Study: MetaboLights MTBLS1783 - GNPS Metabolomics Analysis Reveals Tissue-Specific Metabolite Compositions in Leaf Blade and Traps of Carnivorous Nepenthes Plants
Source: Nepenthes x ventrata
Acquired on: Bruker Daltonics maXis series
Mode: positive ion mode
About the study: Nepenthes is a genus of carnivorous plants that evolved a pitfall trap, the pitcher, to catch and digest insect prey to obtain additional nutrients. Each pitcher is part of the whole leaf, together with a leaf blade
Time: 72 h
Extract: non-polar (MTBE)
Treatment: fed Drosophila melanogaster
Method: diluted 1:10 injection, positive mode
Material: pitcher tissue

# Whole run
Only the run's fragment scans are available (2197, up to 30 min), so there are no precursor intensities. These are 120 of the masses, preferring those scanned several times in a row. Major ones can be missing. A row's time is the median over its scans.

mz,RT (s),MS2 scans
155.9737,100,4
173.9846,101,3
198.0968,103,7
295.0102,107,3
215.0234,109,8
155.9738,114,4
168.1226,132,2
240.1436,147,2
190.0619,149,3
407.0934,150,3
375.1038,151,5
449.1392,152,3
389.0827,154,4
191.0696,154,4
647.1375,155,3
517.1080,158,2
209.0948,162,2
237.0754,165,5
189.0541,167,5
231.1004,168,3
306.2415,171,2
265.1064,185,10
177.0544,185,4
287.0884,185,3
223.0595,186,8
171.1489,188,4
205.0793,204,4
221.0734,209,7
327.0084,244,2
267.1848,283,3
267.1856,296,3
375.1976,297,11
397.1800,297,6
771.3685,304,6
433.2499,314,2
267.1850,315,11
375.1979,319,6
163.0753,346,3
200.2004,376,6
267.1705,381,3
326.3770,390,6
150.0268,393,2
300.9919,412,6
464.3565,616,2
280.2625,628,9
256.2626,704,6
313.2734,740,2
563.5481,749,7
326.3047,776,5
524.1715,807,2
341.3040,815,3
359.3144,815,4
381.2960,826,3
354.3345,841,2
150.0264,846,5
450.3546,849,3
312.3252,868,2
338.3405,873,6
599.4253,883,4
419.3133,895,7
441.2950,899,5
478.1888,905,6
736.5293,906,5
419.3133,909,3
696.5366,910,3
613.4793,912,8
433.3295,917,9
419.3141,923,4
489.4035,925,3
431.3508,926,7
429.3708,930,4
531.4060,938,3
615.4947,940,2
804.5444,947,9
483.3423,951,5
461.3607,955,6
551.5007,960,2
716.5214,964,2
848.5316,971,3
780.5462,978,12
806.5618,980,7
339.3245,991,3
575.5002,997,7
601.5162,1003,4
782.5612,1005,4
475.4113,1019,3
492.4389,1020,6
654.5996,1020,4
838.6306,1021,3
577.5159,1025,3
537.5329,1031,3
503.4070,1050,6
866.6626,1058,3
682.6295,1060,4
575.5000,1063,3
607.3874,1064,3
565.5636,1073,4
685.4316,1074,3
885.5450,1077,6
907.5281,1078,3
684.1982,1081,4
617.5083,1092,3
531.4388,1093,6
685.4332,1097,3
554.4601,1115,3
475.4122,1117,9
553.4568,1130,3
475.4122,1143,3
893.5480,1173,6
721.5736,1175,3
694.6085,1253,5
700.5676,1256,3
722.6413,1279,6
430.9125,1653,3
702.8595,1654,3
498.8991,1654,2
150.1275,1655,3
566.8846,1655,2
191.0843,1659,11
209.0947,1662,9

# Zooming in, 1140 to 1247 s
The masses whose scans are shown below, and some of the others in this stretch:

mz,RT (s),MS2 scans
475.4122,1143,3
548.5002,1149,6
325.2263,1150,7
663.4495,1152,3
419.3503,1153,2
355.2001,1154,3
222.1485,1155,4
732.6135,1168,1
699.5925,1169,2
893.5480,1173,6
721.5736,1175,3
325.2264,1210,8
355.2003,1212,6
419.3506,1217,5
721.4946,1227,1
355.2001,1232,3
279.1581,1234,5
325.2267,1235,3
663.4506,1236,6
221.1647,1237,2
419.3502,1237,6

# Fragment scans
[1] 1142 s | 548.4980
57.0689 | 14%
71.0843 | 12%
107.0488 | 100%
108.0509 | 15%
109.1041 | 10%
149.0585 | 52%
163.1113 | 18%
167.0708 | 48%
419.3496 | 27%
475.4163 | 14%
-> Best ion formula, uncertain: C35H66NO3+. This scan alone may not settle the call. Estimated probability 0.66.
Chance of each structure for C35H62O3 [M+NH4]+: Irganox 1076, CCCCCCCCCCCCCCCCCCOC(=O)CCc1cc(C(C)(C)C)c(O)c(C(C)(C)C)c1 (0.20) | 3-(4-hydroxyphenyl)propyl hexacosanoate, CCCCCCCCCCCCCCCCCCCCCCCCCC(=O)OCCCc1ccc(O)cc1 (0.07) | hexacosyl 3-(4-hydroxyphenyl)propanoate, CCCCCCCCCCCCCCCCCCCCCCCCCCOC(=O)CCc1ccc(O)cc1 (0.03) | not listed (0.70)
Peak formulas, by exact mass: 57.0689 C4H9+ | 107.0488 C7H7O+ | 149.0585 C9H9O2+ | 163.1113 C11H15O+ | 167.0708 C9H11O3+ | 419.3496 C27H47O3+

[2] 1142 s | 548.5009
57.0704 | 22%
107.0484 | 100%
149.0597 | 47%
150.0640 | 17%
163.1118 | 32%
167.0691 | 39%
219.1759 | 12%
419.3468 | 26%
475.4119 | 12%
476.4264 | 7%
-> Best ion formula, uncertain: C35H66NO3+. This scan alone may not settle the call. Estimated probability 0.72.
Chance of each structure for C35H62O3 [M+NH4]+: Irganox 1076, CCCCCCCCCCCCCCCCCCOC(=O)CCc1cc(C(C)(C)C)c(O)c(C(C)(C)C)c1 (0.20) | 3-(4-hydroxyphenyl)propyl hexacosanoate, CCCCCCCCCCCCCCCCCCCCCCCCCC(=O)OCCCc1ccc(O)cc1 (0.07) | hexacosyl 3-(4-hydroxyphenyl)propanoate, CCCCCCCCCCCCCCCCCCCCCCCCCCOC(=O)CCc1ccc(O)cc1 (0.03) | not listed (0.70)
Peak formulas, by exact mass: 57.0704 C4H9+ | 107.0484 C7H7O+ | 149.0597 C9H9O2+ | 163.1118 C11H15O+ | 167.0691 C9H11O3+ | 475.4119 C31H55O3+ loss of C4H11N

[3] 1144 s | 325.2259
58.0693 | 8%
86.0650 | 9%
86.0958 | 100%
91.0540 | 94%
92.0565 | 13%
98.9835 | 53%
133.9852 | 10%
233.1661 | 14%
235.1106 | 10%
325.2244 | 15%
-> Likely Denatonium, CC[N+](CC)(CC(=O)Nc1c(C)cccc1C)Cc1ccccc1 (C21H29N2O, [M]+). This scan alone may not settle the call. Estimated probability 0.82.
Chance of each structure for C21H29N2O [M]+: Denatonium, CC[N+](CC)(CC(=O)Nc1c(C)cccc1C)Cc1ccccc1 (0.82) | not listed (0.18)
Peak formulas, by exact mass: 86.0958 C5H12N+ | 91.0540 C7H7+ benzyl/tropylium | 325.2244 C21H29N2O+ (precursor)

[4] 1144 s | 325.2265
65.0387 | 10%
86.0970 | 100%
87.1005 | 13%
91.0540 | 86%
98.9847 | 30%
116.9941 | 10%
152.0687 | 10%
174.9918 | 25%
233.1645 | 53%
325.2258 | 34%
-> Likely Denatonium, CC[N+](CC)(CC(=O)Nc1c(C)cccc1C)Cc1ccccc1 (C21H29N2O, [M]+). Estimated probability 0.85. Class: Carboxylic acids and derivatives.
Chance of each structure for C21H29N2O [M]+: Denatonium, CC[N+](CC)(CC(=O)Nc1c(C)cccc1C)Cc1ccccc1 (0.85) | not listed (0.15)
Peak formulas, by exact mass: 65.0387 C5H5+ | 86.0970 C5H12N+ | 91.0540 C7H7+ benzyl/tropylium | 233.1645 C14H21N2O+ loss of C7H8 | 325.2258 C21H29N2O+ (precursor)

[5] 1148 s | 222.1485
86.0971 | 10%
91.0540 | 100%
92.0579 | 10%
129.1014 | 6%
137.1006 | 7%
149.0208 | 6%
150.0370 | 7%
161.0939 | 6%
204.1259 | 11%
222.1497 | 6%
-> Best ion formula, uncertain: C13H20NO2+. Estimated probability 0.82.
Peak formulas, by exact mass: 86.0971 C5H12N+ | 91.0540 C7H7+ | 222.1497 C13H20NO2+ (precursor)

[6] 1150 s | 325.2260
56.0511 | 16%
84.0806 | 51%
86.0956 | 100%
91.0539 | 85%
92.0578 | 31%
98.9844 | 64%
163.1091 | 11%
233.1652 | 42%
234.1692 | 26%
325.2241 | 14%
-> Likely Denatonium, CC[N+](CC)(CC(=O)Nc1c(C)cccc1C)Cc1ccccc1 (C21H29N2O, [M]+). Estimated probability 0.86.
Chance of each structure for C21H29N2O [M]+: Denatonium, CC[N+](CC)(CC(=O)Nc1c(C)cccc1C)Cc1ccccc1 (0.86) | not listed (0.14)
Peak formulas, by exact mass: 84.0806 C5H10N+ | 86.0956 C5H12N+ | 91.0539 C7H7+ benzyl/tropylium | 233.1652 C14H21N2O+ loss of C7H8 | 325.2241 C21H29N2O+ (precursor)

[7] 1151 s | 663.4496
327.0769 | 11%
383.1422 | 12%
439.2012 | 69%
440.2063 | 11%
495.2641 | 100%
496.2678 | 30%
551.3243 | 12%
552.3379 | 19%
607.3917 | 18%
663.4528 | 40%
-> Likely Tris(2,4-di-tert-butylphenyl)phosphate, CC(C)(C)c1ccc(OP(=O)(Oc2ccc(C(C)(C)C)cc2C(C)(C)C)Oc2ccc(C(C)(C)C)cc2C(C)(C)C)c(C(C)(C)C)c1 (C42H63O4P, [M+H]+). Estimated probability 0.76.
Chance of each structure for C42H63O4P [M+H]+: Tris(2,4-di-tert-butylphenyl)phosphate, CC(C)(C)c1ccc(OP(=O)(Oc2ccc(C(C)(C)C)cc2C(C)(C)C)Oc2ccc(C(C)(C)C)cc2C(C)(C)C)c(C(C)(C)C)c1 (0.76) | not listed (0.24)
Peak formulas, by exact mass: 327.0769 C18H16O4P+ | 439.2012 C26H32O4P+ | 495.2641 C30H40O4P+ | 551.3243 C34H48O4P+ | 607.3917 C38H56O4P+ loss of C4H8 | 663.4528 C42H64O4P+ (precursor)

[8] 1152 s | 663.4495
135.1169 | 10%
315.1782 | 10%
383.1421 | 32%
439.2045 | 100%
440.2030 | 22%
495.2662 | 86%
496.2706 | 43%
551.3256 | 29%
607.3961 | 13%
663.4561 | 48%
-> Likely Tris(2,4-di-tert-butylphenyl)phosphate, CC(C)(C)c1ccc(OP(=O)(Oc2ccc(C(C)(C)C)cc2C(C)(C)C)Oc2ccc(C(C)(C)C)cc2C(C)(C)C)c(C(C)(C)C)c1 (C42H63O4P, [M+H]+).

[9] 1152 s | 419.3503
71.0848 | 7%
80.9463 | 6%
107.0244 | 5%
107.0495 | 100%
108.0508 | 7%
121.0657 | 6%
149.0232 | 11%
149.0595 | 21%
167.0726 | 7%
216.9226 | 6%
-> C27H47O3+; most likely C27H46O3 as [M+H]+. No structure assigned. This scan alone may not settle the call. Estimated probability 0.92.
Chance of each structure for C27H46O3 [M+H]+: octadecyl 3-(4-hydroxyphenyl)propanoate, CCCCCCCCCCCCCCCCCCOC(=O)CCc1ccc(O)cc1 (0.30) | 3-(4-octadecoxyphenyl)propanoic acid, CCCCCCCCCCCCCCCCCCOc1ccc(CCC(=O)O)cc1 (0.03) | not listed (0.67)
Peak formulas, by exact mass: 71.0848 C5H11+ | 107.0495 C7H7O+ | 149.0595 C9H9O2+

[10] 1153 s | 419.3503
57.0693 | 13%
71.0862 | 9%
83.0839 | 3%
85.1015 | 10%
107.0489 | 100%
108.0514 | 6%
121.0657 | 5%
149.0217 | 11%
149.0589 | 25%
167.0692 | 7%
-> C27H47O3+; most likely C27H46O3 as [M+H]+. No structure assigned. Estimated probability 0.97.
Chance of each structure for C27H46O3 [M+H]+: octadecyl 3-(4-hydroxyphenyl)propanoate, CCCCCCCCCCCCCCCCCCOC(=O)CCc1ccc(O)cc1 (0.29) | not listed (0.71)
Peak formulas, by exact mass: 57.0693 C4H9+ | 71.0862 C5H11+ | 85.1015 C6H13+ | 107.0489 C7H7O+ | 149.0589 C9H9O2+ | 167.0692 C9H11O3+

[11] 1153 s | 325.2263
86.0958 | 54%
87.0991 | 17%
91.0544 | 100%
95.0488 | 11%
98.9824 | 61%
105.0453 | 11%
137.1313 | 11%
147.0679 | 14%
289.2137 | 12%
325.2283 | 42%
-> Likely Denatonium, CC[N+](CC)(CC(=O)Nc1c(C)cccc1C)Cc1ccccc1 (C21H29N2O, [M]+). Estimated probability 0.84.
Chance of each structure for C21H29N2O [M]+: Denatonium, CC[N+](CC)(CC(=O)Nc1c(C)cccc1C)Cc1ccccc1 (0.84) | not listed (0.16)
Peak formulas, by exact mass: 86.0958 C5H12N+ | 91.0544 C7H7+ benzyl/tropylium | 95.0488 C6H7O+ | 105.0453 C6H5N2+ | 137.1313 C10H17+ | 147.0679 C9H9NO+• | 325.2283 C21H29N2O+ (precursor)

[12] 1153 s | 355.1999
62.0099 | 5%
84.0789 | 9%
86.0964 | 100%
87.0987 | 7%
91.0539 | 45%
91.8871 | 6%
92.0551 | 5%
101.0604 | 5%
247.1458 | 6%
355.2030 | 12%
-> Best ion formula, uncertain: C21H27N2O3+. This scan alone may not settle the call. Estimated probability 0.83.
Peak formulas, by exact mass: 86.0964 C5H12N+ | 91.0539 C7H7+ | 101.0604 C5H9O2+ | 355.2030 C21H27N2O3+ (precursor)

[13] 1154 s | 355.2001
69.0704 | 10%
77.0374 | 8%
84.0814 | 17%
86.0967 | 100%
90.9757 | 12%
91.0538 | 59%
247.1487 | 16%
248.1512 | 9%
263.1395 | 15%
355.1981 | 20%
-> Best ion formula, uncertain: C21H27N2O3+. This scan alone may not settle the call. Estimated probability 0.83.
Peak formulas, by exact mass: 69.0704 C5H9+ | 77.0374 C6H5+ | 84.0814 C5H10N+ | 86.0967 C5H12N+ | 91.0538 C7H7+ | 247.1487 C19H19+ | 263.1395 C14H19N2O3+ loss of C7H8 | 355.1981 C21H27N2O3+ (precursor)

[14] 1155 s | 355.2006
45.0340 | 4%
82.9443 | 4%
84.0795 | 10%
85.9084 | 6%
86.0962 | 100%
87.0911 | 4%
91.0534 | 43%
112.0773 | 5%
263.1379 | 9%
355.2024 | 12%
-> Best ion formula, uncertain: C21H27N2O3+. This scan alone may not settle the call. Estimated probability 0.83.
Peak formulas, by exact mass: 45.0340 C2H5O+ | 86.0962 C5H12N+ | 91.0534 C7H7+ | 263.1379 C14H19N2O3+ loss of C7H8 | 355.2024 C21H27N2O3+ (precursor)

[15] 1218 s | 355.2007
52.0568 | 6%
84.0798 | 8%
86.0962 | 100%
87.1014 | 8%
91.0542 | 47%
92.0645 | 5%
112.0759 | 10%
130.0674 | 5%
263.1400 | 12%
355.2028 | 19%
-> By mass alone: 112.0759 C6H10NO+, 91.0542 C7H7+, 86.0962 C5H12N+, 84.0798 C5H10N+. Possible markers: 91.0542 (benzyl or tropylium), 86.0962 (leucine or isoleucine immonium).

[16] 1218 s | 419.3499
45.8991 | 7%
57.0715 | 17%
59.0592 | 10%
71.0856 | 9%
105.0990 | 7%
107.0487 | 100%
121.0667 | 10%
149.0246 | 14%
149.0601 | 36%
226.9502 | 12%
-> C27H47O3+; most likely C27H46O3 as [M+H]+. No structure assigned. This scan alone may not settle the call. Estimated probability 0.93.
Chance of each structure for C27H46O3 [M+H]+: octadecyl 3-(4-hydroxyphenyl)propanoate, CCCCCCCCCCCCCCCCCCOC(=O)CCc1ccc(O)cc1 (0.29) | not listed (0.71)
Peak formulas, by exact mass: 71.0856 C5H11+ | 107.0487 C7H7O+ | 149.0601 C9H9O2+

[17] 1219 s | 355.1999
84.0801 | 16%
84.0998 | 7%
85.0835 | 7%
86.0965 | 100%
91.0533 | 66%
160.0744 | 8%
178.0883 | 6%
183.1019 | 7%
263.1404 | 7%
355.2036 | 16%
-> Candidate ion formulas, none certain: C21H27N2O3+ 0.75. Top candidate: [M+H]+ of C21H26N2O3. Under C21H27N2O3+: assigned product ions: 183.1019 C10H15O3+, 160.0744 C10H10NO+, 91.0533 C7H7+, 86.0965 C5H12N+, 84.0801 C5H10N+.

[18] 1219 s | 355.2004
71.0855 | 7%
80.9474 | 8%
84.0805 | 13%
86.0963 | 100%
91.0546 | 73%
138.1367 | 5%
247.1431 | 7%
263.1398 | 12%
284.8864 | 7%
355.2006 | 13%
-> Candidate ion formulas, none certain: C21H27N2O3+ 0.72. Top candidate: [M+H]+ of C21H26N2O3. Under C21H27N2O3+: fragment formulas: 247.1431 C14H19N2O2+, 91.0546 C7H7+, 86.0963 C5H12N+, 84.0805 C5H10N+, 71.0855 C5H11+.

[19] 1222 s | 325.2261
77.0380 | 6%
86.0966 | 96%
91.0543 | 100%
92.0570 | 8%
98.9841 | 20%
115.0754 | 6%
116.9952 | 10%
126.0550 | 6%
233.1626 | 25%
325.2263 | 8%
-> The ion is C21H29N2O+. This scan alone may not settle the call. Estimated probability 0.95.
Peak formulas, by exact mass: 77.0380 C6H5+ | 86.0966 C5H12N+ | 91.0543 C7H7+ | 325.2263 C21H29N2O+ (precursor)

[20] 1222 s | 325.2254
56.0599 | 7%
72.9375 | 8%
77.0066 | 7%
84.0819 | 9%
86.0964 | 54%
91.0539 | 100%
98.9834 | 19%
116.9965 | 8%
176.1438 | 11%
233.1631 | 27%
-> Likely Denatonium, CC[N+](CC)(CC(=O)Nc1c(C)cccc1C)Cc1ccccc1 (C21H29N2O, [M]+). Estimated probability 0.85. Class: Carboxylic acids and derivatives.
Chance of each structure for C21H29N2O [M]+: Denatonium, CC[N+](CC)(CC(=O)Nc1c(C)cccc1C)Cc1ccccc1 (0.85) | not listed (0.15)
Peak formulas, by exact mass: 86.0964 C5H12N+ | 91.0539 C7H7+ benzyl/tropylium | 176.1438 C12H18N+ | 233.1631 C14H21N2O+ loss of C7H8

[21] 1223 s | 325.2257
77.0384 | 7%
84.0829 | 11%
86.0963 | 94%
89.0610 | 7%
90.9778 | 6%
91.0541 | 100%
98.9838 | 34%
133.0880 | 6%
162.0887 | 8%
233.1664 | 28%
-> The ion is C21H29N2O+. This scan alone may not settle the call. Estimated probability 0.95.
Peak formulas, by exact mass: 77.0384 C6H5+ | 86.0963 C5H12N+ | 91.0541 C7H7+

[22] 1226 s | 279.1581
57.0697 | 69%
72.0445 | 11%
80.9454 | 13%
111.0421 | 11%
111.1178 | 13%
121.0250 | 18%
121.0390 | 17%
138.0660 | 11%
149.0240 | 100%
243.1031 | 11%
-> C16H23O4+; most likely C16H22O4 as [M+H]+. No structure assigned.

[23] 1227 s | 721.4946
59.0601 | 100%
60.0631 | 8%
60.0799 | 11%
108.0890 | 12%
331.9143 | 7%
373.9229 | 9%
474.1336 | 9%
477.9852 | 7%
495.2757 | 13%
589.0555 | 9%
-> By mass alone: 60.0799 C3H10N+, 59.0601 C2H7N2+.

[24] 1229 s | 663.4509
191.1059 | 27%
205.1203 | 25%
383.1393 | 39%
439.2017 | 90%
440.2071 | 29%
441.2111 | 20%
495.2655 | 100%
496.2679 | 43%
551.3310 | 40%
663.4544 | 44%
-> C42H64O4P+; most likely C42H63O4P as [M+H]+. No structure assigned.

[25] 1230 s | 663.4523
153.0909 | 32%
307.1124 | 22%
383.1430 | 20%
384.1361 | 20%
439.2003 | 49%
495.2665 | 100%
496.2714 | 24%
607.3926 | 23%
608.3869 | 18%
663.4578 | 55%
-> Losses from the precursor: C4H8 to 607.3926. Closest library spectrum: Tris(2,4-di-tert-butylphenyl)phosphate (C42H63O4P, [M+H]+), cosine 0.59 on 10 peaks; too weak to name it.

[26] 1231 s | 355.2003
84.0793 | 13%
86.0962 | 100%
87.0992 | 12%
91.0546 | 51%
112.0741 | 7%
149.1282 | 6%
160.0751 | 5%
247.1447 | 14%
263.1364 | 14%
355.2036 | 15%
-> Candidate ion formulas, none certain: C21H27N2O3+ 0.70. Top candidate: [M+H]+ of C21H26N2O3. Under C21H27N2O3+: peaks explained: 247.1447 C14H19N2O2+, 160.0751 C10H10NO+, 149.1282 C6H17N2O2+, 91.0546 C7H7+, 86.0962 C5H12N+.

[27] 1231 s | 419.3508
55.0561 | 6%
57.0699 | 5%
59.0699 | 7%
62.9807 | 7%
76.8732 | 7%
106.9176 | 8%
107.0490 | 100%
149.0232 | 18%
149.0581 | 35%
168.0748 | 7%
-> C27H47O3+; most likely C27H46O3 as [M+H]+. No structure assigned. Estimated probability 0.80.
Chance of each structure for C27H46O3 [M+H]+: 21-(4-hydroxyphenyl)henicosanoic acid, O=C(O)CCCCCCCCCCCCCCCCCCCCc1ccc(O)cc1 (0.15) | octadecyl 3-(4-hydroxyphenyl)propanoate, CCCCCCCCCCCCCCCCCCOC(=O)CCc1ccc(O)cc1 (0.05) | not listed (0.80)
Peak formulas, by exact mass: 57.0699 C4H9+ | 107.0490 C7H7O+

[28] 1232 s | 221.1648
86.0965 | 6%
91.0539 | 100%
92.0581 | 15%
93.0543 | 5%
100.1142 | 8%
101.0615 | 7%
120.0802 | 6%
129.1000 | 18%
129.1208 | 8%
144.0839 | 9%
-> C13H21N2O+; most likely C13H20N2O as [M+H]+. No structure assigned. This scan alone may not settle the call. Estimated probability 0.72.
Peak formulas, by exact mass: 86.0965 C5H12N+ | 91.0539 C7H7+ | 120.0802 C8H10N+

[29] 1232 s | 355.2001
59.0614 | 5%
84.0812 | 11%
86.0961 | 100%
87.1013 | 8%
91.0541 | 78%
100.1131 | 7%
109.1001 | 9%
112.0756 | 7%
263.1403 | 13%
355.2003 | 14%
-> Candidate ion formulas, none certain: C21H27N2O3+ 0.80. Top candidate: [M+H]+ of C21H26N2O3. Under C21H27N2O3+: fragment formulas: 112.0756 C6H10NO+, 109.1001 C8H13+, 91.0541 C7H7+, 86.0961 C5H12N+, 84.0812 C5H10N+.

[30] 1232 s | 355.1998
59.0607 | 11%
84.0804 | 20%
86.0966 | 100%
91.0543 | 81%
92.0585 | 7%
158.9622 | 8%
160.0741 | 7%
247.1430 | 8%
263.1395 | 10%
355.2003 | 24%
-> By mass alone: 91.0543 C7H7+, 86.0966 C5H12N+, 84.0804 C5H10N+, 59.0607 C2H7N2+. Possible markers: 91.0543 (benzyl or tropylium), 86.0966 (leucine or isoleucine immonium), 84.0804 (lysine or pipecolate immonium).

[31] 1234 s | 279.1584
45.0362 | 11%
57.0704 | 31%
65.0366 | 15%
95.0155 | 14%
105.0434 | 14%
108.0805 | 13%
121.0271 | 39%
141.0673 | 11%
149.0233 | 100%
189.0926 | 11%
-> Tentatively Diisobutyl phthalate, CC(C)COC(=O)c1ccccc1C(=O)OCC(C)C or a related isomer (C16H22O4, [M+H]+). Estimated probability 0.60. Class: Benzene and substituted derivatives.
Peak formulas, by exact mass: 57.0704 C4H9+ | 121.0271 C7H5O2+ | 149.0233 C8H5O3+

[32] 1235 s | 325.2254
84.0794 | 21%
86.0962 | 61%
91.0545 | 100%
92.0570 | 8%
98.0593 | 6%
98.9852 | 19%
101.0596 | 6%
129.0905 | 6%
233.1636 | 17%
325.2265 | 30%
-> Likely Denatonium, CC[N+](CC)(CC(=O)Nc1c(C)cccc1C)Cc1ccccc1 (C21H29N2O, [M]+). Estimated probability 0.88. Class: Carboxylic acids and derivatives.
Chance of each structure for C21H29N2O [M]+: Denatonium, CC[N+](CC)(CC(=O)Nc1c(C)cccc1C)Cc1ccccc1 (0.88) | not listed (0.12)
Peak formulas, by exact mass: 86.0962 C5H12N+ | 91.0545 C7H7+ benzyl/tropylium | 98.0593 C5H8NO+ | 233.1636 C14H21N2O+ loss of C7H8 | 325.2265 C21H29N2O+ (precursor)

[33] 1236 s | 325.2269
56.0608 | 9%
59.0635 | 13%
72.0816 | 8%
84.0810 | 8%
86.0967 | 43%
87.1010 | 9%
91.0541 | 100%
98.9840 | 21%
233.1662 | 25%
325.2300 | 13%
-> The ion is C21H29N2O+. This scan alone may not settle the call. Estimated probability 0.91.
Peak formulas, by exact mass: 84.0810 C5H10N+ | 86.0967 C5H12N+ | 91.0541 C7H7+ | 325.2300 C21H29N2O+ (precursor)

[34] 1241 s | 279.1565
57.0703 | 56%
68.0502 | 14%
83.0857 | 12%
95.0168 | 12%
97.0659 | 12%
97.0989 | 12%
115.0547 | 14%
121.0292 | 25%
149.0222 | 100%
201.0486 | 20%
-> C16H23O4+; most likely C16H22O4 as [M+H]+. No structure assigned. This scan alone may not settle the call. Estimated probability 0.82.
Chance of each structure for C16H22O4 [M+H]+: Octyl hydrogen phthalate, CCCCCCCCOC(=O)c1ccccc1C(=O)O (0.14) | Dibutyl phthalate, CCCCOC(=O)c1ccccc1C(=O)OCCCC (0.04) | Diisobutyl phthalate, CC(C)COC(=O)c1ccccc1C(=O)OCC(C)C (0.04) | not listed (0.78)
Peak formulas, by exact mass: 57.0703 C4H9+ | 83.0857 C6H11+ | 115.0547 C9H7+ | 149.0222 C8H5O3+

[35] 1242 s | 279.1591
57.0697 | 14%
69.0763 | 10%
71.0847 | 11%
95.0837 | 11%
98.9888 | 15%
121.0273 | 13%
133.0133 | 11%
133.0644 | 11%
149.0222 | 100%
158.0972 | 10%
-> C16H23O4+; most likely C16H22O4 as [M+H]+. No structure assigned. Estimated probability 0.88.
Chance of each structure for C16H22O4 [M+H]+: Octyl hydrogen phthalate, CCCCCCCCOC(=O)c1ccccc1C(=O)O (0.18) | Dibutyl phthalate, CCCCOC(=O)c1ccccc1C(=O)OCCCC (0.05) | Diisobutyl phthalate, CC(C)COC(=O)c1ccccc1C(=O)OCC(C)C (0.05) | not listed (0.72)
Peak formulas, by exact mass: 57.0697 C4H9+ | 71.0847 C5H11+ | 121.0273 C7H5O2+ | 133.0644 C9H9O+ | 149.0222 C8H5O3+

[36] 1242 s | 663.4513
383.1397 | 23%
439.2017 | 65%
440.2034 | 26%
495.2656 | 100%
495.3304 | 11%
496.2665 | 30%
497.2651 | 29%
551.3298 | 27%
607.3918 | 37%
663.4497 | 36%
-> Likely Tris(2,4-di-tert-butylphenyl)phosphate, CC(C)(C)c1ccc(OP(=O)(Oc2ccc(C(C)(C)C)cc2C(C)(C)C)Oc2ccc(C(C)(C)C)cc2C(C)(C)C)c(C(C)(C)C)c1 (C42H63O4P, [M+H]+). Estimated probability 0.79.
Chance of each structure for C42H63O4P [M+H]+: Tris(2,4-di-tert-butylphenyl)phosphate, CC(C)(C)c1ccc(OP(=O)(Oc2ccc(C(C)(C)C)cc2C(C)(C)C)Oc2ccc(C(C)(C)C)cc2C(C)(C)C)c(C(C)(C)C)c1 (0.79) | not listed (0.21)
Peak formulas, by exact mass: 383.1397 C22H24O4P+ | 439.2017 C26H32O4P+ | 495.2656 C30H40O4P+ | 551.3298 C34H48O4P+ | 607.3918 C38H56O4P+ loss of C4H8 | 663.4497 C42H64O4P+ (precursor)

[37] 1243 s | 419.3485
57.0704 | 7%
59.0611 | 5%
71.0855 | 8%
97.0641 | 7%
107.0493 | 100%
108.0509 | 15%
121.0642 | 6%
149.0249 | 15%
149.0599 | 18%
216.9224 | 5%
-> C27H47O3+; most likely C27H46O3 as [M+H]+. No structure assigned. This scan alone may not settle the call. Estimated probability 0.92.
Chance of each structure for C27H46O3 [M+H]+: octadecyl 3-(4-hydroxyphenyl)propanoate, CCCCCCCCCCCCCCCCCCOC(=O)CCc1ccc(O)cc1 (0.30) | 3-(4-octadecoxyphenyl)propanoic acid, CCCCCCCCCCCCCCCCCCOc1ccc(CCC(=O)O)cc1 (0.03) | not listed (0.67)
Peak formulas, by exact mass: 57.0704 C4H9+ | 71.0855 C5H11+ | 97.0641 C6H9O+ | 107.0493 C7H7O+ | 121.0642 C8H9O+ | 149.0599 C9H9O2+

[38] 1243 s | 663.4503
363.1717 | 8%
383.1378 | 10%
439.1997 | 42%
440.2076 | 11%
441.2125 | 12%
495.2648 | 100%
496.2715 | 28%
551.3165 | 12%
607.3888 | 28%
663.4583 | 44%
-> Tentatively Tris(2,4-di-tert-butylphenyl)phosphate, CC(C)(C)c1ccc(OP(=O)(Oc2ccc(C(C)(C)C)cc2C(C)(C)C)Oc2ccc(C(C)(C)C)cc2C(C)(C)C)c(C(C)(C)C)c1 or a related isomer (C42H63O4P, [M+H]+). Estimated probability 0.67.
Chance of each structure for C42H63O4P [M+H]+: Tris(2,4-di-tert-butylphenyl)phosphate, CC(C)(C)c1ccc(OP(=O)(Oc2ccc(C(C)(C)C)cc2C(C)(C)C)Oc2ccc(C(C)(C)C)cc2C(C)(C)C)c(C(C)(C)C)c1 (0.40) | not listed (0.60)
Peak formulas, by exact mass: 383.1378 C22H24O4P+ | 439.1997 C26H32O4P+ | 440.2076 C26H33O4P+• | 495.2648 C30H40O4P+ | 496.2715 C30H41O4P+• | 607.3888 C38H56O4P+ loss of C4H8 | 663.4583 C42H64O4P+ (precursor)

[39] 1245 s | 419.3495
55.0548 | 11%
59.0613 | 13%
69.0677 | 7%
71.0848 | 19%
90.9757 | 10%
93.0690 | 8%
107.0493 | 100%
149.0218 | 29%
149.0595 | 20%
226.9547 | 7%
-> C27H47O3+; most likely C27H46O3 as [M+H]+. No structure assigned. This scan alone may not settle the call. Estimated probability 0.93.
Chance of each structure for C27H46O3 [M+H]+: octadecyl 3-(4-hydroxyphenyl)propanoate, CCCCCCCCCCCCCCCCCCOC(=O)CCc1ccc(O)cc1 (0.29) | not listed (0.71)
Peak formulas, by exact mass: 55.0548 C4H7+ | 71.0848 C5H11+ | 93.0690 C7H9+ | 107.0493 C7H7O+ | 149.0595 C9H9O2+

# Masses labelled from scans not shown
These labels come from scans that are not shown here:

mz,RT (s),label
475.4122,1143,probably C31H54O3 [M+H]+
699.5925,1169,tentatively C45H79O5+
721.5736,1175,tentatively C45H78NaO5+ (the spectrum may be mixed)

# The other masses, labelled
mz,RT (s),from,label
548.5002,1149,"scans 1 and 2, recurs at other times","tentatively C35H66NO3+ (perhaps background, or a peak's tail)"
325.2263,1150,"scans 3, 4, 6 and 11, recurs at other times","likely Denatonium, C21H29N2O [M]+, usually a lab contaminant (perhaps background, or a peak's tail)"
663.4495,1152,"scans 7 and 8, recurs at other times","likely Tris(2,4-di-tert-butylphenyl)phosphate, C42H63O4P [M+H]+, usually a lab contaminant (perhaps background, or a peak's tail)"
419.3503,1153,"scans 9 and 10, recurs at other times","probably C27H46O3 [M+H]+ (perhaps background, or a peak's tail)"
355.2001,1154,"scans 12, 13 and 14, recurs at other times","tentatively C21H27N2O3+ (perhaps background, or a peak's tail)"
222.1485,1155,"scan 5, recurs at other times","tentatively C13H20NO2+ (perhaps background, or a peak's tail)"
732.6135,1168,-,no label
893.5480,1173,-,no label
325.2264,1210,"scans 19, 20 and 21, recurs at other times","likely Denatonium, C21H29N2O [M]+, usually a lab contaminant (perhaps background, or a peak's tail)"
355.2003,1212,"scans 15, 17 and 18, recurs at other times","no label (perhaps background, or a peak's tail)"
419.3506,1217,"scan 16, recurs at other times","probably C27H46O3 [M+H]+ (perhaps background, or a peak's tail)"
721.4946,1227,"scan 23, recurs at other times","no label (perhaps background, or a peak's tail)"
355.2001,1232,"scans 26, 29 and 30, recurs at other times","no label (perhaps background, or a peak's tail)"
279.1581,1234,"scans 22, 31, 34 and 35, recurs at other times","tentatively Diisobutyl phthalate or an isomer, C16H22O4 [M+H]+, usually a lab contaminant (perhaps background, or a peak's tail)"
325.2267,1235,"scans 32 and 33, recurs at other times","likely Denatonium, C21H29N2O [M]+, usually a lab contaminant (perhaps background, or a peak's tail)"
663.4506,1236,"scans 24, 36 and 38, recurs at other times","likely Tris(2,4-di-tert-butylphenyl)phosphate, C42H63O4P [M+H]+, usually a lab contaminant (perhaps background, or a peak's tail)"
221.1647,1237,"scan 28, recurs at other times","probably C13H20N2O [M+H]+ (perhaps background, or a peak's tail)"
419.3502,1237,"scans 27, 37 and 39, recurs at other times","probably C27H46O3 [M+H]+ (perhaps background, or a peak's tail)"